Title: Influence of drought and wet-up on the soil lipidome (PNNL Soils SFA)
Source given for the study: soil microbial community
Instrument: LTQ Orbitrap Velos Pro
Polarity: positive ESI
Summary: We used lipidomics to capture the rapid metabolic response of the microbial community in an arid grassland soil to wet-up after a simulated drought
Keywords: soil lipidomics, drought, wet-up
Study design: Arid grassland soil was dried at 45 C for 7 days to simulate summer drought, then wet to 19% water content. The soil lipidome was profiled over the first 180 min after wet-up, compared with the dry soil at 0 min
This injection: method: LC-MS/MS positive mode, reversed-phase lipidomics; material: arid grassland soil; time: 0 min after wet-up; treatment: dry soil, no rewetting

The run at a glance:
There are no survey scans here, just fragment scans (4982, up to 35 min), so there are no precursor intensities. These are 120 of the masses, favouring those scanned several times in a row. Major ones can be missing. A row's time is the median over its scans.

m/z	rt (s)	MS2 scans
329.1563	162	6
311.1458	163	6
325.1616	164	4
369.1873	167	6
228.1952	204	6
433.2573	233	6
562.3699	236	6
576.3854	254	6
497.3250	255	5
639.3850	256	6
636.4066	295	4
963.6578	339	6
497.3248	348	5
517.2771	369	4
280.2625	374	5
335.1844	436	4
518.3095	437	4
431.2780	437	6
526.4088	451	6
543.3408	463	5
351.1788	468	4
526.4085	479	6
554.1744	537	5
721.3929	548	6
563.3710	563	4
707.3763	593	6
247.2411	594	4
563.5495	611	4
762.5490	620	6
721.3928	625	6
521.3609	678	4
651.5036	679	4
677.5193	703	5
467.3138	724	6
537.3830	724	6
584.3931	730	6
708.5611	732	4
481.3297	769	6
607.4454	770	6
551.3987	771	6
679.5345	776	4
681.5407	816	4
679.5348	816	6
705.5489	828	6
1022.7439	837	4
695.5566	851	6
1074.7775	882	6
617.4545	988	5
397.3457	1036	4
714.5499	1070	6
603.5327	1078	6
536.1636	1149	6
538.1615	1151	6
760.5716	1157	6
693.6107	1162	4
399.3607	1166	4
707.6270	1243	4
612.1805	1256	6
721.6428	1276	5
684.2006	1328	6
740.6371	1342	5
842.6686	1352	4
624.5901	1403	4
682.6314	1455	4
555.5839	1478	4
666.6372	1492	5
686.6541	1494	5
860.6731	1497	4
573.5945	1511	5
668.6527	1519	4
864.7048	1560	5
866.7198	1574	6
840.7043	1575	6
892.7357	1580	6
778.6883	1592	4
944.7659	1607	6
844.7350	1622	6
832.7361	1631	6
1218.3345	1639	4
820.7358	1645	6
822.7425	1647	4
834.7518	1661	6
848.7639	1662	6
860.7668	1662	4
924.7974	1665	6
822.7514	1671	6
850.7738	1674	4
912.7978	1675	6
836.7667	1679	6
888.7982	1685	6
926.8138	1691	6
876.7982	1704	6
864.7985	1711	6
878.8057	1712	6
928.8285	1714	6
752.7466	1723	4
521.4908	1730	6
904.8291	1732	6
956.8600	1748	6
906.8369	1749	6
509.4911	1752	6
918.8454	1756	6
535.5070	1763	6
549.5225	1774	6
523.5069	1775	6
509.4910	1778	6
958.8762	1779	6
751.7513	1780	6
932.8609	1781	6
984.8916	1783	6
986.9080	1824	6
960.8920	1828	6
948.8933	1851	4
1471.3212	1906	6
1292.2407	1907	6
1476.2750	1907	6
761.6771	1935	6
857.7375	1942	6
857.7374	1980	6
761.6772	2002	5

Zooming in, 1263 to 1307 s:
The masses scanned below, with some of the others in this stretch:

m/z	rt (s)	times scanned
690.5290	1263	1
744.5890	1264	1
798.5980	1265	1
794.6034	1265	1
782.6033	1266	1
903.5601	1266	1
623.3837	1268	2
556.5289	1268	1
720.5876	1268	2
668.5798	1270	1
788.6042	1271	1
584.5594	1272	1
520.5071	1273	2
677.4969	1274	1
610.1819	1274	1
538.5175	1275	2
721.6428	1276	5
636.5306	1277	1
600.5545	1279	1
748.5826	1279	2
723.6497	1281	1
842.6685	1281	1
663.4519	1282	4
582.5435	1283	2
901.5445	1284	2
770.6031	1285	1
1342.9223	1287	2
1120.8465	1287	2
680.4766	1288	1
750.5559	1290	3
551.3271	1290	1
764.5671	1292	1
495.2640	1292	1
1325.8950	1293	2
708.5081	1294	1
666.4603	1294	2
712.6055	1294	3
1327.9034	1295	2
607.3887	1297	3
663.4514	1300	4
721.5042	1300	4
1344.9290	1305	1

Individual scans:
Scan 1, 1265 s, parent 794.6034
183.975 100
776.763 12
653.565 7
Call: Tentative composition C46H85NO7P+. Much of the strong signal is not assigned to this ion.

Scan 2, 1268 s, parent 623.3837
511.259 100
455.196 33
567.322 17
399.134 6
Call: Losses from the precursor: C4H8 to 567.322. Tentative formulas, best first: C28H55N4O11+, score 0.08. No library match.

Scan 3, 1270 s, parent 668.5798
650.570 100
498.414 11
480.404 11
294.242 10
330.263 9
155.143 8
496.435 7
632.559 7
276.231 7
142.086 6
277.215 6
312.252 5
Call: The ion is C40H78NO6+.
Peak assignments:
  142.086: C7H12NO2+
  155.143: C10H19O+
  276.231: C18H30NO+
  277.215: C18H29O2+
  294.242: C18H32NO2+
  312.252: C18H34NO3+
  330.263: C18H36NO4+
  480.404: C29H54NO4+
  496.435: C30H58NO4+
  498.414: C29H56NO5+
  632.559: C40H74NO4+
  650.570: C40H76NO5+

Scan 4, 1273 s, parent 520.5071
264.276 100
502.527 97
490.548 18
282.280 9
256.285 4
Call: The ion is C34H66NO2+. A better scan would help confirm this. Much of the strong signal is not assigned to this ion.

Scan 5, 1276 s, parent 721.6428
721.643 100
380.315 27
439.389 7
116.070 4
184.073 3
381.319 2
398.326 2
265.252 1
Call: Tentative formulas, best first: C44H85N2O5+, score 0.71. Assuming C44H85N2O5+: assigned product ions: 439.389 C26H51N2O3+, 398.326 C23H44NO4+, 380.315 C23H42NO3+, 265.252 C18H33O+, 116.070 C5H10NO2+. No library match.

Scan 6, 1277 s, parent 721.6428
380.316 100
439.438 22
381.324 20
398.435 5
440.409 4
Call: Tentative formulas, best first: C44H85N2O5+, score 0.72. Assuming C44H85N2O5+: peaks explained: 440.409 C27H54NO3+, 398.435 C26H56NO+, 381.324 C26H41N2+, 380.316 C23H42NO3+. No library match.

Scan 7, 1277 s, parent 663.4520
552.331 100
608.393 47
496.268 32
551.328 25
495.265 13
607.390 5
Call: C42H64O4P+; most likely C42H63O4P as [M+H]+. No structure assigned. Much of the strong signal is not assigned to this ion.

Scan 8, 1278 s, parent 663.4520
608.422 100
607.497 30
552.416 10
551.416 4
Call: Tentative composition C42H64O4P+. A better scan would help confirm this.

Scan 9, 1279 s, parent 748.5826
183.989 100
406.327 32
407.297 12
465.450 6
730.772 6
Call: The ion is C41H83NO8P+. A better scan would help confirm this.

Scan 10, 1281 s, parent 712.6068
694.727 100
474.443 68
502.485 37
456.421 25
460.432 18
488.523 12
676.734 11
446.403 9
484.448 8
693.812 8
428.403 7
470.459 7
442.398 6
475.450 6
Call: The ion is C42H82NO7+. A better scan would help confirm this.

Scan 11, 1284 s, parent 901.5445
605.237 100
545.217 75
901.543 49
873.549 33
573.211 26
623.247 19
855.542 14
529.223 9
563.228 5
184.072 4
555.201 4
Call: Tentative composition C55H73N4O7+.
Peak assignments:
  545.217: C33H29N4O4+
  563.228: C33H31N4O5+
  573.211: C34H29N4O5+
  605.237: C35H33N4O6+
  623.247: C35H35N4O7+
  855.542: C54H71N4O5+
  873.549: C54H73N4O6+
  901.543: C55H73N4O7+ precursor
Structure candidates for C55H72N4O7 [M+H]+, most likely first:
  C=Cc1c(C)c2cc3nc(c4c5[nH]c(cc6nc(cc1[nH]2)C(C=O)=C6CC)c(C)c5C(=O)C4(O)C(=O)OC)C(CCC(=O)OCC=C(C)CCCC(C)CCCC(C)CCCC(C)C)C3C (43%)
  none of these (57%)

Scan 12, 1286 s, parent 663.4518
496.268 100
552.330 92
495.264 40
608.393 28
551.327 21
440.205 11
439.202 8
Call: The ion is C42H64O4P+. Much of the strong signal is not assigned to this ion.

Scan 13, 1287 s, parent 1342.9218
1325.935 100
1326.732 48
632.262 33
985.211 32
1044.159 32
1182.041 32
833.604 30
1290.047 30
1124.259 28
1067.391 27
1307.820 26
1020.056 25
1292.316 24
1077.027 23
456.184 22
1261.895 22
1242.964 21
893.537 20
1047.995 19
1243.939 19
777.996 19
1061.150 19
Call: The ion is C84H130NO8P2+. This ion alone may not settle the call.

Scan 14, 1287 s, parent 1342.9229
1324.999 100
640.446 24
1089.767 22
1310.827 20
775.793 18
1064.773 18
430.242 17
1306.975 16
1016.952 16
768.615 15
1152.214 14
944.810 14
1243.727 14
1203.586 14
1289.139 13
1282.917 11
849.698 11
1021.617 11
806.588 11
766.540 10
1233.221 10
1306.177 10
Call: The ion is C84H130NO8P2+. This ion alone may not settle the call.

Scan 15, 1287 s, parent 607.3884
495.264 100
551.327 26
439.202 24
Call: C38H56O4P+; most likely C38H55O4P as [M+H]+. No structure assigned. Class: Organic phosphoric acids and derivatives.
Peak assignments:
  439.202: C26H32O4P+
  495.264: C30H40O4P+
  551.327: C34H48O4P+
Structure candidates for C38H55O4P [M+H]+, most likely first:
  CC(C)(C)c1ccc(OP(=O)(Oc2ccc(C(C)(C)C)cc2C(C)(C)C)Oc2ccc(C(C)(C)C)cc2C(C)(C)C)cc1 (in silico) (16%)
  (2-tert-butylphenyl) bis(2,4-ditert-butylphenyl) phosphate, CC(C)(C)c1ccc(OP(=O)(Oc2ccccc2C(C)(C)C)Oc2ccc(C(C)(C)C)cc2C(C)(C)C)c(C(C)(C)C)c1 (4%)
  none of these (80%)

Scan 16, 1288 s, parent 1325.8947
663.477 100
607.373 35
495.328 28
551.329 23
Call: Tentative composition C84H127O8P2+. This ion alone may not settle the call. Much of the strong signal is not assigned to this ion.

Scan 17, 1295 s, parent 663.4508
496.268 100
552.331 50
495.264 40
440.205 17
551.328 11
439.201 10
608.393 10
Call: The ion is C42H64O4P+. Much of the strong signal is not assigned to this ion.

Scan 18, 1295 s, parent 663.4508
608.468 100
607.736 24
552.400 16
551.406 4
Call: The ion is C42H64O4P+. A better scan would help confirm this. Much of the strong signal is not assigned to this ion.

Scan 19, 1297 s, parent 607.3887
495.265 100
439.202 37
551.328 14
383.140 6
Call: C38H56O4P+; most likely C38H55O4P as [M+H]+. No structure assigned. Class: Organic phosphoric acids and derivatives.
Peak assignments:
  383.140: C22H24O4P+
  439.202: C26H32O4P+
  495.265: C30H40O4P+
  551.328: C34H48O4P+
Structure candidates for C38H55O4P [M+H]+, most likely first:
  CC(C)(C)c1ccc(OP(=O)(Oc2ccc(C(C)(C)C)cc2C(C)(C)C)Oc2ccc(C(C)(C)C)cc2C(C)(C)C)cc1 (in silico) (16%)
  (2-tert-butylphenyl) bis(2,4-ditert-butylphenyl) phosphate, CC(C)(C)c1ccc(OP(=O)(Oc2ccccc2C(C)(C)C)Oc2ccc(C(C)(C)C)cc2C(C)(C)C)c(C(C)(C)C)c1 (4%)
  none of these (80%)

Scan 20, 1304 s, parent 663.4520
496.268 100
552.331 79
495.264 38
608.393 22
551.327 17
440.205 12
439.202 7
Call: The ion is C42H64O4P+. Much of the strong signal is not assigned to this ion.

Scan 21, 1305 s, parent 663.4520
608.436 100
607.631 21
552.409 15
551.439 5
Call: The ion is C42H64O4P+. A better scan would help confirm this.

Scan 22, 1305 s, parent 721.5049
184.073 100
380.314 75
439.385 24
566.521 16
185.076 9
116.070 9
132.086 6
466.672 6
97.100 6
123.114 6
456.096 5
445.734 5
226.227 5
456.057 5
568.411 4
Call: Fragments with one fitting formula: 116.070 C5H10NO2+, 97.100 C7H13+. Formula: undetermined. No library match.

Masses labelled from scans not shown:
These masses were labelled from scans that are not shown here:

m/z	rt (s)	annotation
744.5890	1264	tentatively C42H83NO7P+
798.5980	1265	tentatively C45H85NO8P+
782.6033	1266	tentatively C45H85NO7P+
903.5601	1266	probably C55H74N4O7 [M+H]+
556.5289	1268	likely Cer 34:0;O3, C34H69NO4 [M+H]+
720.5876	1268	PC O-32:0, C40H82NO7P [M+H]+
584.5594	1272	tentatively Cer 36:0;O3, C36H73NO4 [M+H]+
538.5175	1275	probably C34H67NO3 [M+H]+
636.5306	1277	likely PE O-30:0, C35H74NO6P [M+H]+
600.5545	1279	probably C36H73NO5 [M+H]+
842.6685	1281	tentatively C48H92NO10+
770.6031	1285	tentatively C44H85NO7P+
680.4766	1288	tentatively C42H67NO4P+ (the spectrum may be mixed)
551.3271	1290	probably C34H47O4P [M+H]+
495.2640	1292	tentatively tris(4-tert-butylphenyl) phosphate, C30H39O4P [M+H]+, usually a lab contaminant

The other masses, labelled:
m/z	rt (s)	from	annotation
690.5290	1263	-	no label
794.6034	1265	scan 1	tentatively C46H85NO7P+ (the spectrum may be mixed)
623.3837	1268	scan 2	no label
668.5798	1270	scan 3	C40H78NO6+
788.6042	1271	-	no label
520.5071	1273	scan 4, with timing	probably [M+H-H2O]+ of the molecule that gives 538.5175 (C34H67NO3)
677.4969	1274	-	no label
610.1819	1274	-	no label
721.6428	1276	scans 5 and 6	no label
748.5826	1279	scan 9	probably C41H83NO8P+
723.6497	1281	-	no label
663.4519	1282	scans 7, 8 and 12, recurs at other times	probably C42H63O4P [M+H]+ (the spectrum may be mixed) (perhaps background, or a peak's tail)
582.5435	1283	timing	probably [M+H-H2O]+ of the molecule that gives 600.5545 (C36H73NO5)
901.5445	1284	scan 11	tentatively C55H73N4O7+
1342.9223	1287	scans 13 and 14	probably C84H130NO8P2+
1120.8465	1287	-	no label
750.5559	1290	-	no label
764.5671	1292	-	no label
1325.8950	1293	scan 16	tentatively C84H127O8P2+ (the spectrum may be mixed)
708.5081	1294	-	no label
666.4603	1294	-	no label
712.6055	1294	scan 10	probably C42H82NO7+
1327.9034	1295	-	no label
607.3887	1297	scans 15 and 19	probably C38H55O4P [M+H]+
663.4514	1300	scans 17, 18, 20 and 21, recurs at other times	probably C42H64O4P+ (the spectrum may be mixed) (perhaps background, or a peak's tail)
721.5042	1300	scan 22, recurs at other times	no label (perhaps background, or a peak's tail)
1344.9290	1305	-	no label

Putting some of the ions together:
- At 1275 s, 2 masses probably come from one molecule, C34H67NO3: 538.5175 [M+H]+ and 520.5071 [M+H-H2O]+.
- At 1279 s, 2 masses probably come from one molecule, C36H73NO5: 600.5545 [M+H]+ and 582.5435 [M+H-H2O]+.